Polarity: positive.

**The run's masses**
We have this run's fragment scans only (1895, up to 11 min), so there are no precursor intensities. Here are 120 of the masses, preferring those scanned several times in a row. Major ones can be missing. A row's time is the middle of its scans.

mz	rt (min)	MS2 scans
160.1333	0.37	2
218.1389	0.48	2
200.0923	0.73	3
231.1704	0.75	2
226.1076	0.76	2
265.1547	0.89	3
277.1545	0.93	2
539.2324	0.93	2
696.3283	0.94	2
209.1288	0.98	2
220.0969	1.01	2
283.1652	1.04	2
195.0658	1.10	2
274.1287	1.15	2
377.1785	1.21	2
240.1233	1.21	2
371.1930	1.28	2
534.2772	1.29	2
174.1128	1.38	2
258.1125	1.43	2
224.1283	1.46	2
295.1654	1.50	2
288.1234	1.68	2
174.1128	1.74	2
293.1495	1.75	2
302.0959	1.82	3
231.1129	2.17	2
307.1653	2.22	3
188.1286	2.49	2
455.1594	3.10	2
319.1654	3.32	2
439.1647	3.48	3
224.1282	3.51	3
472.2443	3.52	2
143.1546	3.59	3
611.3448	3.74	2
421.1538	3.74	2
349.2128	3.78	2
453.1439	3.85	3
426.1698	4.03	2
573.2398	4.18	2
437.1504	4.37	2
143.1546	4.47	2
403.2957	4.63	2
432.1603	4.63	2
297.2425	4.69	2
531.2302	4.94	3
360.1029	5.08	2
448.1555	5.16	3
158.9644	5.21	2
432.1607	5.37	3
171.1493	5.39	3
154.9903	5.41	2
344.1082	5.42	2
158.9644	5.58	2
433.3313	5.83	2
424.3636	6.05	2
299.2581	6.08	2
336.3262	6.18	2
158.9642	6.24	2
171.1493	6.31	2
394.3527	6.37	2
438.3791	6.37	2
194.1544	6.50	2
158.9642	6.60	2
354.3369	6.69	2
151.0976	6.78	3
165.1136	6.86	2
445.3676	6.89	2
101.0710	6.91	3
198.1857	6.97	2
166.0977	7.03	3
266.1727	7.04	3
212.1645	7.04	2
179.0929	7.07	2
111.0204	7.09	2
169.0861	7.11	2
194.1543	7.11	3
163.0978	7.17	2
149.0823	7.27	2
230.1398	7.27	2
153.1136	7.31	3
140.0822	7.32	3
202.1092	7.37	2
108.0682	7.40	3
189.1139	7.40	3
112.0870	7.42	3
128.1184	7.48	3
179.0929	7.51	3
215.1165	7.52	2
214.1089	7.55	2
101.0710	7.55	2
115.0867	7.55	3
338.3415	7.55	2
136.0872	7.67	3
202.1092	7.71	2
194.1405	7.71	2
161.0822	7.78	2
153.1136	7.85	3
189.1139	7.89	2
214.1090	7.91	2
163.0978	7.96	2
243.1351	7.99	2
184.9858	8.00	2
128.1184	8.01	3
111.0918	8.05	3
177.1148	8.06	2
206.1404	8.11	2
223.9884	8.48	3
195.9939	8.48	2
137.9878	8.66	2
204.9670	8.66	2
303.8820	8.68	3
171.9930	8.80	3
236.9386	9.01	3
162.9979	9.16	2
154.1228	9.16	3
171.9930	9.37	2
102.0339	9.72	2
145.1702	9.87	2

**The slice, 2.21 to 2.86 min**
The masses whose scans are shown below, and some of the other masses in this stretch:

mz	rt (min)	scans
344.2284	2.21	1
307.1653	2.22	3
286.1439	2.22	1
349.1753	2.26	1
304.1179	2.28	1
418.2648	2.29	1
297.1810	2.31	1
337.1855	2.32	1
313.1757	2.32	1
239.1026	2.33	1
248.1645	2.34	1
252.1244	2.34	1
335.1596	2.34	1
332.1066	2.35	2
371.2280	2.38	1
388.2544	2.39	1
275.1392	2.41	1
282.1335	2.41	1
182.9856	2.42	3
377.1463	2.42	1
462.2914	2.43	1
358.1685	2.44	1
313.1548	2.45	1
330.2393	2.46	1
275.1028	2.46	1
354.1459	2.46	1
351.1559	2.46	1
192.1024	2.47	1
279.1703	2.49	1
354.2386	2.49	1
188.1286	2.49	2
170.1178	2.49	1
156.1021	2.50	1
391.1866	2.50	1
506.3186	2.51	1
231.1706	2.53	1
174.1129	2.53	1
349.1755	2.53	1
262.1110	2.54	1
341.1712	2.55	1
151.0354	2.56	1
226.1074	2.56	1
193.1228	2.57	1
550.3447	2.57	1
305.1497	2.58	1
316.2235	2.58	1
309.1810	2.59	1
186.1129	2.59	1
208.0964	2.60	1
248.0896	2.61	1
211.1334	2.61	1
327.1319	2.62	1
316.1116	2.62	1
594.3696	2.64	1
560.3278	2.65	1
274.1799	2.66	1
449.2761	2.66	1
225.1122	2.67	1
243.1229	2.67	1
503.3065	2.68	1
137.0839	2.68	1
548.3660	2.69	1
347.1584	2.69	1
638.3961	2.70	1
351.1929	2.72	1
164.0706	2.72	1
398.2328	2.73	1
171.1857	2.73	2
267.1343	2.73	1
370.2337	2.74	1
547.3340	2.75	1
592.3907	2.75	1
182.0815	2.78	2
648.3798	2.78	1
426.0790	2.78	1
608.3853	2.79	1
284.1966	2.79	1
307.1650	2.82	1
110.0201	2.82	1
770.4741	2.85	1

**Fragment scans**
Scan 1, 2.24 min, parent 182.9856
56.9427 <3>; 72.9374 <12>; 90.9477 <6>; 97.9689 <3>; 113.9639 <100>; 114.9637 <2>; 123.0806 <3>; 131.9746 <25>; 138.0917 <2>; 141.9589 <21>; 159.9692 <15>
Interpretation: Likely inorganic or metal-containing ion.

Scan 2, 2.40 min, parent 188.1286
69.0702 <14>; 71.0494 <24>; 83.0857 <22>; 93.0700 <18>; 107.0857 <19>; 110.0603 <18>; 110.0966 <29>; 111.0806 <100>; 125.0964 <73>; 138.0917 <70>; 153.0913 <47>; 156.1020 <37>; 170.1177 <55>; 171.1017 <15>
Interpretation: The ion is C9H18NO3+.
Peak assignments:
  171.1017 = C9H15O3+
  170.1177 = C9H16NO2+
  156.1020 = C8H14NO2+
  153.0913 = C9H13O2+
  138.0917 = C8H12NO+
  125.0964 = C8H13O+
  111.0806 = C7H11O+
  110.0966 = C7H12N+
  110.0603 = C6H8NO+
  107.0857 = C8H11+
  93.0700 = C7H9+
  83.0857 = C6H11+
  71.0494 = C4H7O+
  69.0702 = C5H9+

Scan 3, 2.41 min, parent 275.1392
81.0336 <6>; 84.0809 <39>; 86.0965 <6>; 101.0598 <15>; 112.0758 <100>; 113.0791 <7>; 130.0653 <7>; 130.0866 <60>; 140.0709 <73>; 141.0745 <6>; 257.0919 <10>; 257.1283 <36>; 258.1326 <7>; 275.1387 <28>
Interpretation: Likely formula C15H18N2O3 ([M+H]+, ion C15H19N2O3+).
Peak assignments:
  275.1387 = C15H19N2O3+ precursor
  257.1283 = C15H17N2O2+
  140.0709 = C7H10NO2+
  130.0866 = C6H12NO2+
  130.0653 = C9H8N+
  112.0758 = C6H10NO+
  101.0598 = C5H9O2+
  86.0965 = C5H12N+
  84.0809 = C5H10N+
  81.0336 = C5H5O+
Chance of each structure for C15H18N2O3 [M+H]+:
  O=C(O)CCCCNCC(=O)c1c[nH]c2ccccc12 (in silico) (10%)
  none of these (90%)

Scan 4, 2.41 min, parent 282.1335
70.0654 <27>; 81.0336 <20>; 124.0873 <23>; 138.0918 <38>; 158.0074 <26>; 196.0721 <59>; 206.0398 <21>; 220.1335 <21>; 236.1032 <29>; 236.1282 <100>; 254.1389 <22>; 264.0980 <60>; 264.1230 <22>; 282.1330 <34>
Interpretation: Likely formula C14H19NO5 ([M+H]+, ion C14H20NO5+).
Peak assignments:
  282.1330 = C14H20NO5+ precursor
  264.1230 = C14H18NO4+
  254.1389 = C13H20NO4+
  236.1282 = C13H18NO3+
  220.1335 = C13H18NO2+
  138.0918 = C8H12NO+
  81.0336 = C5H5O+
  70.0654 = C4H8N+

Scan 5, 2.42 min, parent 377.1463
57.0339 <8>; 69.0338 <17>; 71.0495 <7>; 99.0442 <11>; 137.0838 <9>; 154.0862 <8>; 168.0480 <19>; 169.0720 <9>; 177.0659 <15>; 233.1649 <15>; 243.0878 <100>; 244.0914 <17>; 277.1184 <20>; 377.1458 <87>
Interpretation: [M+H]+ of C17H20N4O6; best candidate, uncertain: Riboflavin, Cc1cc2nc3c(=O)[nH]c(=O)nc-3n(CC(O)C(O)C(O)CO)c2cc1C. Likely class: Pteridines and derivatives.
Peak assignments:
  377.1458 = C17H21N4O6+ precursor
  277.1184 = C14H17N2O4+
  243.0878 = C12H11N4O2+
  233.1649 = C14H21N2O+
  177.0659 = C9H9N2O2+
  169.0720 = C6H9N4O2+
  154.0862 = C8H12NO2+
  99.0442 = C5H7O2+
  71.0495 = C4H7O+
  69.0338 = C4H5O+
  57.0339 = C3H5O+
Chance of each structure for C17H20N4O6 [M+H]+:
  Riboflavin, Cc1cc2nc3c(=O)[nH]c(=O)nc-3n(CC(O)C(O)C(O)CO)c2cc1C (58%)
  Cc1ccc2c(nc3c(=O)[nH]c(=O)nc-3n2CC(O)C(O)C(O)CO)c1C (4%)
  none of these (38%)

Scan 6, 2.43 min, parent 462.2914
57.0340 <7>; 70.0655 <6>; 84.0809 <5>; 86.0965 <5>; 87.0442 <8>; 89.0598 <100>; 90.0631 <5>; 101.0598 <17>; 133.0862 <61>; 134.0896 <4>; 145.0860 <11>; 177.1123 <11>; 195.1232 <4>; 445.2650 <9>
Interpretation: Likely formula C19H40O11 ([M+NH4]+, ion C19H44NO11+).
Peak assignments:
  445.2650 = C19H41O11+
  195.1232 = C8H19O5+
  177.1123 = C8H17O4+
  145.0860 = C7H13O3+
  133.0862 = C6H13O3+
  101.0598 = C5H9O2+
  89.0598 = C4H9O2+
  87.0442 = C4H7O2+
  57.0340 = C3H5O+
Chance of each structure for C19H40O11 [M+NH4]+:
  OCCOCCOCCOCCOCC(O)COCCOCCOCCOCCO (in silico) (6%)
  OCCOCCOCCOCCOCCOCC(O)COCCOCCOCCO (in silico) (5%)
  none of these (89%)

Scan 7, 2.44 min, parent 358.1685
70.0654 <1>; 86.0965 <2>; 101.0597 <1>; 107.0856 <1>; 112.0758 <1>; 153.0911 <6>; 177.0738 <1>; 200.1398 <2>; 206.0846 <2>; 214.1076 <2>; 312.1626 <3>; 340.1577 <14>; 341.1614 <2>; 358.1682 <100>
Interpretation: Formula candidates: C17H28NO5S+, score 0.88. Under C17H28NO5S+: assigned product ions: 340.1577 C17H26NO4S+, 312.1626 C16H26NO3S+, 214.1076 C10H16NO4+, 206.0846 C8H16NO3S+, 177.0738 C11H13S+, 153.0911 C9H13O2+, 112.0758 C6H10NO+, 107.0856 C8H11+, 101.0597 C5H9O2+, 86.0965 C5H12N+, 70.0654 C4H8N+. Mass differences fit H2O to 340.1577, CH2O2 to 312.1626.

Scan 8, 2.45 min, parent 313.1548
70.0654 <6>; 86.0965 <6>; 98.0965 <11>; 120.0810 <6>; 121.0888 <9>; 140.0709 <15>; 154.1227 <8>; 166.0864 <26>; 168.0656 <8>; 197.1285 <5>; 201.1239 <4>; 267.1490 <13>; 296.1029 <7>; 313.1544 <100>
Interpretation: Likely formula C18H20N2O3 ([M+H]+, ion C18H21N2O3+).
Peak assignments:
  313.1544 = C18H21N2O3+ precursor
  267.1490 = C17H19N2O+
  197.1285 = C10H17N2O2+
  168.0656 = C8H10NO3+
  166.0864 = C9H12NO2+
  154.1227 = C9H16NO+
  140.0709 = C7H10NO2+
  121.0888 = C8H11N+•
  120.0810 = C8H10N+
  98.0965 = C6H12N+
  86.0965 = C5H12N+
  70.0654 = C4H8N+
Chance of each structure for C18H20N2O3 [M+H]+:
  Phe-Phe, NC(Cc1ccccc1)C(=O)NC(Cc1ccccc1)C(=O)O (17%)
  none of these (83%)

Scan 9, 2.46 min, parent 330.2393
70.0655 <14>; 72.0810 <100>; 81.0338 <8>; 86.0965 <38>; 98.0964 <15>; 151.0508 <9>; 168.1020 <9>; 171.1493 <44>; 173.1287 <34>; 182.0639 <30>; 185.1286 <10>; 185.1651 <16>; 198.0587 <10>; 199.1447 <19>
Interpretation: Likely formula C16H31N3O4 ([M+H]+, ion C16H32N3O4+).
Peak assignments:
  199.1447 = C10H19N2O2+
  185.1651 = C10H21N2O+
  185.1286 = C9H17N2O2+
  173.1287 = C8H17N2O2+
  171.1493 = C9H19N2O+
  168.1020 = C9H14NO2+
  151.0508 = C7H7N2O2+
  98.0964 = C6H12N+
  86.0965 = C5H12N+
  81.0338 = C5H5O+
  72.0810 = C4H10N+
  70.0655 = C4H8N+

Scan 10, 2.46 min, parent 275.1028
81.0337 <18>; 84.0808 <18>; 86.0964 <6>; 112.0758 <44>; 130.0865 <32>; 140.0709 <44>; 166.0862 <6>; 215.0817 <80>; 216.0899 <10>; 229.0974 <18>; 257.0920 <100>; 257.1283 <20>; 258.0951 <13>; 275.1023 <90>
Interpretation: Likely formula C14H14N2O4 ([M+H]+, ion C14H15N2O4+).
Peak assignments:
  275.1023 = C14H15N2O4+ precursor
  257.0920 = C14H13N2O3+
  229.0974 = C13H13N2O2+
  215.0817 = C12H11N2O2+
  166.0862 = C9H12NO2+
  140.0709 = C7H10NO2+
  112.0758 = C6H10NO+
  84.0808 = C5H10N+
  81.0337 = C5H5O+

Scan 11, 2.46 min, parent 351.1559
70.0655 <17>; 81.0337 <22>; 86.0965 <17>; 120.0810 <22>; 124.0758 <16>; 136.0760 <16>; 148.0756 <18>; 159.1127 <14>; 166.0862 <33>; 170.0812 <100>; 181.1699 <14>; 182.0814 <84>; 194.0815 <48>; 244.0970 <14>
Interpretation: Formula candidates: C17H23N2O6+, score 0.62. Under C17H23N2O6+: assigned ions: 244.0970 C14H14NO3+, 194.0815 C10H12NO3+, 182.0814 C9H12NO3+, 170.0812 C8H12NO3+, 166.0862 C9H12NO2+, 159.1127 C7H15N2O2+, 148.0756 C9H10NO+, 136.0760 C8H10NO+, 124.0758 C7H10NO+, 120.0810 C8H10N+, 86.0965 C5H12N+, 81.0337 C5H5O+, 70.0655 C4H8N+. Mass differences fit C8H13NO5 to 148.0756.

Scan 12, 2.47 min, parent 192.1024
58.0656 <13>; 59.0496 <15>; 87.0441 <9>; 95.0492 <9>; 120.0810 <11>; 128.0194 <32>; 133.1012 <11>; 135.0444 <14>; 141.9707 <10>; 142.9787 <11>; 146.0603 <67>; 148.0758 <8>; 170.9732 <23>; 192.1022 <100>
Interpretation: Tentative composition C11H14NO2+.
Peak assignments:
  192.1022 = C11H14NO2+ precursor
  148.0758 = C9H10NO+
  146.0603 = C9H8NO+
  135.0444 = C8H7O2+
  133.1012 = C10H13+
  120.0810 = C8H10N+
  95.0492 = C6H7O+
  87.0441 = C4H7O2+
  59.0496 = C3H7O+
  58.0656 = C3H8N+

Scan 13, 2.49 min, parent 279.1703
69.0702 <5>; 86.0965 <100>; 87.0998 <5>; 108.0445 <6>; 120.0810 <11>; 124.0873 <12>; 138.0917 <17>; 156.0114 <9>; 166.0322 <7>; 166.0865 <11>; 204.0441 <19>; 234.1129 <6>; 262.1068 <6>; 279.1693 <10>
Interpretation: Likely formula C15H22N2O3 ([M+H]+, ion C15H23N2O3+). Likely class: Carboxylic acids and derivatives.
Peak assignments:
  279.1693 = C15H23N2O3+ precursor
  234.1129 = C13H16NO3+
  166.0865 = C9H12NO2+
  138.0917 = C8H12NO+
  120.0810 = C8H10N+
  108.0445 = C6H6NO+
  86.0965 = C5H12N+
  69.0702 = C5H9+
Chance of each structure for C15H22N2O3 [M+H]+:
  H-Ile-Phe, CCC(C)C(N)C(=O)NC(Cc1ccccc1)C(=O)O (16%)
  H-Leu-Phe-OH, CC(C)CC(N)C(=O)NC(Cc1ccccc1)C(=O)O (12%)
  none of these (72%)

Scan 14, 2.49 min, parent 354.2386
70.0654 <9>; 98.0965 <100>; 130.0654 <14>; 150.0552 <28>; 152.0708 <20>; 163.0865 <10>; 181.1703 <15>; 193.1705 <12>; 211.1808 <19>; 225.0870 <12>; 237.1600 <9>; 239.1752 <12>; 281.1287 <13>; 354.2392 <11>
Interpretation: Likely formula C18H31N3O4 ([M+H]+, ion C18H32N3O4+).
Peak assignments:
  354.2392 = C18H32N3O4+ precursor
  239.1752 = C13H23N2O2+
  237.1600 = C13H21N2O2+
  225.0870 = C10H13N2O4+
  211.1808 = C12H23N2O+
  193.1705 = C12H21N2+
  181.1703 = C11H21N2+
  163.0865 = C9H11N2O+
  152.0708 = C8H10NO2+
  150.0552 = C8H8NO2+
  130.0654 = C9H8N+
  98.0965 = C6H12N+
  70.0654 = C4H8N+

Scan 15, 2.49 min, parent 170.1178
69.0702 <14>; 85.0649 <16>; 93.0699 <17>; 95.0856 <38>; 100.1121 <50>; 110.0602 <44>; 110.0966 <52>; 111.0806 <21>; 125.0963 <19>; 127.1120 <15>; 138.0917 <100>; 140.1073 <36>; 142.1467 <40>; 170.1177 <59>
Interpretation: Likely formula C9H15NO2 ([M+H]+, ion C9H16NO2+).
Peak assignments:
  170.1177 = C9H16NO2+ precursor
  140.1073 = C8H14NO+
  138.0917 = C8H12NO+
  127.1120 = C8H15O+
  125.0963 = C8H13O+
  111.0806 = C7H11O+
  110.0966 = C7H12N+
  110.0602 = C6H8NO+
  100.1121 = C6H14N+
  95.0856 = C7H11+
  93.0699 = C7H9+
  85.0649 = C5H9O+
  69.0702 = C5H9+

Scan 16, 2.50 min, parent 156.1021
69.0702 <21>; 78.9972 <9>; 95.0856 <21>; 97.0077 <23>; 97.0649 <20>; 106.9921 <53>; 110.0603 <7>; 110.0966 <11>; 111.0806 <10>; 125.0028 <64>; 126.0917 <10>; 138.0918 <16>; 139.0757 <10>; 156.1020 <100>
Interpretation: Likely formula C8H13NO2 ([M+H]+, ion C8H14NO2+).

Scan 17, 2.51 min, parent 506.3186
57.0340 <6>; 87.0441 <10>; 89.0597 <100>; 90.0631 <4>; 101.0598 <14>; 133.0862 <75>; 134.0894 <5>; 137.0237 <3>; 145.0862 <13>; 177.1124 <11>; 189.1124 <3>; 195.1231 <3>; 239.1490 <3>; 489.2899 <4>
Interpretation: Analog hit: undecaethylene glycol | OCCOCCOCCOCCOCCOCCOCCOCCOCCOCCOCCO | [M+NH4]+ | delta -14.0157 | -CH2. Ion C21H48NO12+, neutral C21H44O12. Most simply one CH2 fewer (demethylated form or lower homolog), position undetermined. The formula is firmer than the structure.
Peak assignments:
  489.2899 = C21H45O12+
  177.1124 = C8H17O4+
  133.0862 = C6H13O3+
  89.0597 = C4H9O2+
  87.0441 = C4H7O2+

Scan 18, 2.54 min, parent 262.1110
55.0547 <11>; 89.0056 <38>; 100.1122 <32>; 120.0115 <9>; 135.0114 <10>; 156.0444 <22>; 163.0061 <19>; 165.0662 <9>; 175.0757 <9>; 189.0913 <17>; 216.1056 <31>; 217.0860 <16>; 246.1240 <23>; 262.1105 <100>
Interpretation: Formula candidates: C11H20NO4S+, score 0.83. If right, neutral C11H19NO4S, [M+H]+. Under C11H20NO4S+: fragment formulas: 216.1056 C10H18NO2S+, 175.0757 C11H11O2+, 163.0061 C5H7O4S+, 135.0114 C4H7O3S+, 120.0115 C3H6NO2S+, 100.1122 C6H14N+, 89.0056 C3H5OS+, 55.0547 C4H7+. Mass differences fit CH2O2 to 216.1056.

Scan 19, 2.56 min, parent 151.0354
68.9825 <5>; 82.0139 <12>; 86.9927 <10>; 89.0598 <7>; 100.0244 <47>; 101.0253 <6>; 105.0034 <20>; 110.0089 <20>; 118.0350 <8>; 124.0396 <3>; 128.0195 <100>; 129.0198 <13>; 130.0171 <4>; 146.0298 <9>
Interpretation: Likely magnesium adduct ion: MgC5H7N2O2+.

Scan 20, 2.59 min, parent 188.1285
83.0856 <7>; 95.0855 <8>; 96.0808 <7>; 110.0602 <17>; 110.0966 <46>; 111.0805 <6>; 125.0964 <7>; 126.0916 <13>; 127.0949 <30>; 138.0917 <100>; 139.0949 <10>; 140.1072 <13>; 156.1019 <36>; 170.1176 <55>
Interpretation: Likely formula C9H17NO3 ([M+H]+, ion C9H18NO3+).
Peak assignments:
  170.1176 = C9H16NO2+
  156.1019 = C8H14NO2+
  140.1072 = C8H14NO+
  138.0917 = C8H12NO+
  126.0916 = C7H12NO+
  125.0964 = C8H13O+
  111.0805 = C7H11O+
  110.0966 = C7H12N+
  110.0602 = C6H8NO+
  96.0808 = C6H10N+
  95.0855 = C7H11+
  83.0856 = C6H11+

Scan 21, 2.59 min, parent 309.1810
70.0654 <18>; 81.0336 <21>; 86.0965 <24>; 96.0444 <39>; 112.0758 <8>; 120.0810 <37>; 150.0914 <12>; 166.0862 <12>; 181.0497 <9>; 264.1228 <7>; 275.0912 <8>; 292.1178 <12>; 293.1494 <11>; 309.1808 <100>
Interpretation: Likely formula C16H24N2O4 ([M+H]+, ion C16H25N2O4+).
Peak assignments:
  309.1808 = C16H25N2O4+ precursor
  293.1494 = C15H21N2O4+
  264.1228 = C14H18NO4+
  181.0497 = C9H9O4+
  166.0862 = C9H12NO2+
  150.0914 = C9H12NO+
  120.0810 = C8H10N+
  112.0758 = C6H10NO+
  96.0444 = C5H6NO+
  86.0965 = C5H12N+
  81.0336 = C5H5O+
  70.0654 = C4H8N+
Chance of each structure for C16H24N2O4 [M+H]+:
  Bestatin, CC(C)CC(NC(=O)C(O)C(N)Cc1ccccc1)C(=O)O (22%)
  none of these (78%)

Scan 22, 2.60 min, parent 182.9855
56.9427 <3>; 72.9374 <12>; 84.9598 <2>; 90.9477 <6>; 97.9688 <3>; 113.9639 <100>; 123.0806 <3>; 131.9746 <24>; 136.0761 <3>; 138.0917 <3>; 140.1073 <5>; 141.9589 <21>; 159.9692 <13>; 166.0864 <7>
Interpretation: Likely inorganic or metal-containing ion.

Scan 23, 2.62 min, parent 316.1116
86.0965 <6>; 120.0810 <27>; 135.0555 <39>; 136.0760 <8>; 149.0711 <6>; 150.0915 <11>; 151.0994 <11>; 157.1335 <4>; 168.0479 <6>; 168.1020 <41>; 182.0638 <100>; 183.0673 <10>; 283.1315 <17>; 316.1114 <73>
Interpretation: [M+H]+ of C16H17N3O2S, probably 5-O-Desmethyl Omeprazole Sulfide, COc1c(C)cnc(CSc2nc3ccc(O)cc3[nH]2)c1C.
Peak assignments:
  316.1114 = C16H18N3O2S+ precursor
  283.1315 = C16H17N3O2+•
  182.0638 = C9H12NOS+ from *SCc1ncc(C)c(OC)c1C
  168.1020 = C9H14NO2+
  168.0479 = C8H10NOS+
  151.0994 = C9H13NO+•
  150.0915 = C9H12NO+ from *Cc1ncc(C)c(OC)c1C
  149.0711 = C8H9N2O+
  136.0760 = C8H10NO+ from *c1ncc(C)c(OC)c1C
  135.0555 = C7H7N2O+ from *c1nc2ccc(O)cc2[nH]1
  120.0810 = C8H10N+
  86.0965 = C5H12N+
Chance of each structure for C16H17N3O2S [M+H]+:
  5-O-Desmethyl Omeprazole Sulfide, COc1c(C)cnc(CSc2nc3ccc(O)cc3[nH]2)c1C (77%)
  none of these (23%)

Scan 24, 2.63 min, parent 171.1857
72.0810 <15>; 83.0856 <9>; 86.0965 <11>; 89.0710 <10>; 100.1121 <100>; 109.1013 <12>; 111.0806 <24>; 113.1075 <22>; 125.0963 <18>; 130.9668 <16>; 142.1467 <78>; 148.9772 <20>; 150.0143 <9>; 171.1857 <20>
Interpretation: Likely formula C10H22N2 ([M+H]+, ion C10H23N2+).
Peak assignments:
  171.1857 = C10H23N2+ precursor
  113.1075 = C6H13N2+
  100.1121 = C6H14N+
  86.0965 = C5H12N+
  83.0856 = C6H11+
  72.0810 = C4H10N+
Chance of each structure for C10H22N2 [M+H]+:
  N,N,N',N'-tetraethylethene-1,2-diamine, CCN(C=CN(CC)CC)CC (15%)
  none of these (85%)

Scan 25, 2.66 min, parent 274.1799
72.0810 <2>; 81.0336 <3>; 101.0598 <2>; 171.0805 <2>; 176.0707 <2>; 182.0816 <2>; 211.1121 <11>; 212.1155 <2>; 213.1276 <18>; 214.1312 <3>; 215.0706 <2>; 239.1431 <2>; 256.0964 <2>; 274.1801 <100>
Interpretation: Tentative composition C17H24NO2+.
Peak assignments:
  274.1801 = C17H24NO2+ precursor
  239.1431 = C17H19O+
  213.1276 = C15H17O+
  211.1121 = C15H15O+
  176.0707 = C10H10NO2+
  171.0805 = C12H11O+
  101.0598 = C5H9O2+
  81.0336 = C5H5O+
  72.0810 = C4H10N+

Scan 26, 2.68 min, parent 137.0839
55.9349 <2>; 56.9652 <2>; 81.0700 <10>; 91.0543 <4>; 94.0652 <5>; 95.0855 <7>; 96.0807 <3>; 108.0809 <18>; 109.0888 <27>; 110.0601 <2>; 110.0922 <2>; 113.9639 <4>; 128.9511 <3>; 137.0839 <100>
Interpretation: Mass differences fit CO to 109.0888. By mass alone: 110.0601 C6H8NO+, 108.0809 C7H10N+, 96.0807 C6H10N+, 95.0855 C7H11+, 94.0652 C6H8N+, 91.0543 C7H7+, 81.0700 C6H9+.

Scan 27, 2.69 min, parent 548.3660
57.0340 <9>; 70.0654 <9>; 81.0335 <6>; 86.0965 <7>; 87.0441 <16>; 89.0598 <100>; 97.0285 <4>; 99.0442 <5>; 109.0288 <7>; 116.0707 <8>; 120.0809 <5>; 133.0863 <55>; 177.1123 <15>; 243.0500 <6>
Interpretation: Tentative composition C24H54NO12+.
Peak assignments:
  243.0500 = C10H11O7+
  177.1123 = C8H17O4+
  133.0863 = C6H13O3+
  120.0809 = C8H10N+
  116.0707 = C5H10NO2+
  109.0288 = C6H5O2+
  99.0442 = C5H7O2+
  97.0285 = C5H5O2+
  89.0598 = C4H9O2+
  87.0441 = C4H7O2+
  86.0965 = C5H12N+
  81.0335 = C5H5O+
  70.0654 = C4H8N+
  57.0340 = C3H5O+

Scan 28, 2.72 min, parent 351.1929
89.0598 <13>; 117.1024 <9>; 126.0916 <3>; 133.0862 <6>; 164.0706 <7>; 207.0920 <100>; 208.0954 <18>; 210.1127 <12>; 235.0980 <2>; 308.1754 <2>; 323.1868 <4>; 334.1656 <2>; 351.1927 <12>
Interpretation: Likely formula C19H22N6O ([M+H]+, ion C19H23N6O+).
Peak assignments:
  351.1927 = C19H23N6O+ precursor
  207.0920 = C14H11N2+
  117.1024 = C5H13N2O+
Chance of each structure for C19H22N6O [M+H]+:
  CC(C)C(NCc1ccc(-c2ccccc2-c2nn[nH]n2)cc1)C(N)=O (in silico) (17%)
  none of these (83%)

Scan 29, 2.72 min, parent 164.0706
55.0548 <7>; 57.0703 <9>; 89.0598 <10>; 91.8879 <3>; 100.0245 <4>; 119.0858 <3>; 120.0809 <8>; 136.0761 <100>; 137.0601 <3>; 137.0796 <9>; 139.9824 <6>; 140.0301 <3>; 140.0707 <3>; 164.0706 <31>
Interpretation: The ion is C9H10NO2+.
Peak assignments:
  164.0706 = C9H10NO2+ precursor
  136.0761 = C8H10NO+
  120.0809 = C8H10N+
  55.0548 = C4H7+

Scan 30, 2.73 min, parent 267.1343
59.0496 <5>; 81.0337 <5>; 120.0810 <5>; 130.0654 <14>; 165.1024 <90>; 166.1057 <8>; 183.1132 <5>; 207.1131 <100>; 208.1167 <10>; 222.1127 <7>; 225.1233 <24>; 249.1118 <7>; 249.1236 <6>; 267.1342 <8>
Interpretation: Likely formula C13H18N2O4 ([M+H]+, ion C13H19N2O4+).
Peak assignments:
  267.1342 = C13H19N2O4+ precursor
  249.1236 = C13H17N2O3+
  225.1233 = C11H17N2O3+
  222.1127 = C12H16NO3+
  207.1131 = C11H15N2O2+
  183.1132 = C9H15N2O2+
  165.1024 = C9H13N2O+
  130.0654 = C9H8N+
  120.0810 = C8H10N+
  81.0337 = C5H5O+
  59.0496 = C3H7O+

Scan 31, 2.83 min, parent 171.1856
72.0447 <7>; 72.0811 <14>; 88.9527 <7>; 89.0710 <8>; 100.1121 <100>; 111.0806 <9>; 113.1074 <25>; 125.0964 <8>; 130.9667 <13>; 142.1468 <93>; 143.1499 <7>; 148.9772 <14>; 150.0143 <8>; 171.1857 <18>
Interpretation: Likely formula C10H22N2 ([M+H]+, ion C10H23N2+).
Peak assignments:
  171.1857 = C10H23N2+ precursor
  113.1074 = C6H13N2+
  100.1121 = C6H14N+
  72.0811 = C4H10N+
Chance of each structure for C10H22N2 [M+H]+:
  N,N,N',N'-tetraethylethene-1,2-diamine, CCN(C=CN(CC)CC)CC (15%)
  none of these (85%)

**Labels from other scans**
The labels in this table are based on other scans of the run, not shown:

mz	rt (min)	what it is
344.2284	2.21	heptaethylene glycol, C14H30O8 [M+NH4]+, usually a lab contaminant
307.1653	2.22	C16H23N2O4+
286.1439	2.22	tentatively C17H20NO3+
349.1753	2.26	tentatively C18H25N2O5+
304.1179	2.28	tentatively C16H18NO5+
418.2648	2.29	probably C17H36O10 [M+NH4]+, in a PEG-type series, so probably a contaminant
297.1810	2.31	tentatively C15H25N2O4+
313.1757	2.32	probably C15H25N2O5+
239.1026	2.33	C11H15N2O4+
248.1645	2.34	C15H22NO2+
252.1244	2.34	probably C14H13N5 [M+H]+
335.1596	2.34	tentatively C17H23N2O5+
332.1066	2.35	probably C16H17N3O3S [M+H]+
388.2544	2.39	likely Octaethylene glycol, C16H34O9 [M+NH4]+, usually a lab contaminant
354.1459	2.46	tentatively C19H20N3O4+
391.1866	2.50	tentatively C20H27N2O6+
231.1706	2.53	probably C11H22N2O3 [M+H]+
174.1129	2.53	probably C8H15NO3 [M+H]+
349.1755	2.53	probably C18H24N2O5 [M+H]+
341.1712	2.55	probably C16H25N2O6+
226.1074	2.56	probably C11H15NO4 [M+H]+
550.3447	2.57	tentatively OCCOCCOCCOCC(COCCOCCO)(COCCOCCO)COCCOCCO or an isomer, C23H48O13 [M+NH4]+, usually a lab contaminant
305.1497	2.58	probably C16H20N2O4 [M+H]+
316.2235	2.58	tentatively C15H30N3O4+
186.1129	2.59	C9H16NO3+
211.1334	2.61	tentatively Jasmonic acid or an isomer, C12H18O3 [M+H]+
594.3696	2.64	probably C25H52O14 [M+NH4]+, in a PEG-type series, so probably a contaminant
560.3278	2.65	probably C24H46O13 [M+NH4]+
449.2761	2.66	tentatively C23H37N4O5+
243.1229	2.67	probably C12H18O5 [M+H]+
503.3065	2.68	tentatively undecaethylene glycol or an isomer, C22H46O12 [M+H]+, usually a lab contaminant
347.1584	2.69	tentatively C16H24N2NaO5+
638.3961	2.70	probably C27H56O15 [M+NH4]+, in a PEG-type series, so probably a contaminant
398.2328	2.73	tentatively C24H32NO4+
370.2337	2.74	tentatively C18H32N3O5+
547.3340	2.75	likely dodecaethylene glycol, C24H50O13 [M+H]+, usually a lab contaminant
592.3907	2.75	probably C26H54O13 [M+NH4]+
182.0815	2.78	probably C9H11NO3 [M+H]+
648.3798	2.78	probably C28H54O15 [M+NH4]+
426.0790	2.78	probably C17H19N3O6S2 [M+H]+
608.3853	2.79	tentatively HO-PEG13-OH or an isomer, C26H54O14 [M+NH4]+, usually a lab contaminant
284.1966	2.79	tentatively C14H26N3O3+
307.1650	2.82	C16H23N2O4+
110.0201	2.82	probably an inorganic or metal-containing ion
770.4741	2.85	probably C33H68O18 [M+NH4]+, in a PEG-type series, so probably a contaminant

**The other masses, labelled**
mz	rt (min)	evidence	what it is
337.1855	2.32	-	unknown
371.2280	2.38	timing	probably [M+H]+ of the molecule that gives 388.2544 (likely Octaethylene glycol), usually a lab contaminant
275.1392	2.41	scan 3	probably C15H18N2O3 [M+H]+
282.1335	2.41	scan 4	probably C14H19NO5 [M+H]+
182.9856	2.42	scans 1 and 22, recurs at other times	probably an inorganic or metal-containing ion (perhaps background, or a peak's tail)
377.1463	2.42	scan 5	tentatively Riboflavin, C17H20N4O6 [M+H]+
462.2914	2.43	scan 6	probably C19H40O11 [M+NH4]+, in a PEG-type series, so probably a contaminant
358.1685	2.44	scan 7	unknown
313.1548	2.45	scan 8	probably C18H20N2O3 [M+H]+
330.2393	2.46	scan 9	probably C16H31N3O4 [M+H]+
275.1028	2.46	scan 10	probably C14H14N2O4 [M+H]+
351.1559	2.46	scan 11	unknown
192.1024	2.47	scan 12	tentatively C11H14NO2+
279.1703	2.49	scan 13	probably C15H22N2O3 [M+H]+
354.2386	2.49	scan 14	probably C18H31N3O4 [M+H]+
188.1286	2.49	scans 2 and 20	probably C9H17NO3 [M+H]+
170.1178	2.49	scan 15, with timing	probably [M+H-H2O]+ of the molecule that gives 188.1286 (C9H17NO3)
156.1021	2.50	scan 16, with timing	probably [M+H-H2O]+ of the molecule that gives 174.1129 (C8H15NO3)
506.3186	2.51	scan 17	probably C21H44O12 [M+NH4]+, in a PEG-type series, so probably a contaminant
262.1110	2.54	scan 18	unknown
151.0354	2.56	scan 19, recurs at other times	probably a magnesium adduct ion (perhaps background, or a peak's tail)
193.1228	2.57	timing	probably [M+H-H2O]+ of the molecule that gives 211.1334 (tentatively Jasmonic acid or an isomer)
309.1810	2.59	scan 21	probably C16H24N2O4 [M+H]+
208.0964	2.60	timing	probably [M+H-H2O]+ of the molecule that gives 226.1074 (C11H15NO4)
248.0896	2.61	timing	probably [M+Na]+ of the molecule that gives 226.1074 (C11H15NO4)
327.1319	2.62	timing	probably [M+Na]+ of the molecule that gives 305.1497 (C16H20N2O4)
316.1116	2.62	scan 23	likely 5-O-Desmethyl Omeprazole Sulfide, C16H17N3O2S [M+H]+
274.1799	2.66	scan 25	tentatively C17H24NO2+
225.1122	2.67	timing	probably [M+H-H2O]+ of the molecule that gives 243.1229 (C12H18O5)
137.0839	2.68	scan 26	unknown
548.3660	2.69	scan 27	tentatively C24H54NO12+
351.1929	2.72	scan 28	probably C19H22N6O [M+H]+
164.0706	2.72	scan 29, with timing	probably [M+H-H2O]+ of the molecule that gives 182.0815 (C9H11NO3)
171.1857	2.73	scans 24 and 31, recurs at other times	probably C10H22N2 [M+H]+ (perhaps background, or a peak's tail)
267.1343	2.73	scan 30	probably C13H18N2O4 [M+H]+

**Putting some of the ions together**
- At 2.39 min, 2 masses probably come from one molecule, likely Octaethylene glycol (C16H34O9), usually a lab contaminant: 388.2544 [M+NH4]+ and 371.2280 [M+H]+.
- At 2.49 min, 2 masses probably come from one molecule, C9H17NO3: 188.1286 [M+H]+ and 170.1178 [M+H-H2O]+.
- At 2.53 min, 2 masses probably come from one molecule, C8H15NO3: 174.1129 [M+H]+ and 156.1021 [M+H-H2O]+.
- At 2.56 min, 3 masses probably come from one molecule, C11H15NO4: 226.1074 [M+H]+, 248.0896 [M+Na]+ and 208.0964 [M+H-H2O]+.
- At 2.58 min, 2 masses probably come from one molecule, C16H20N2O4: 305.1497 [M+H]+ and 327.1319 [M+Na]+.
- At 2.61 min, 2 masses probably come from one molecule, tentatively Jasmonic acid or an isomer (C12H18O3): 211.1334 [M+H]+ and 193.1228 [M+H-H2O]+.
- At 2.67 min, 2 masses probably come from one molecule, C12H18O5: 243.1229 [M+H]+ and 225.1122 [M+H-H2O]+.
- At 2.78 min, 2 masses probably come from one molecule, C9H11NO3: 182.0815 [M+H]+ and 164.0706 [M+H-H2O]+.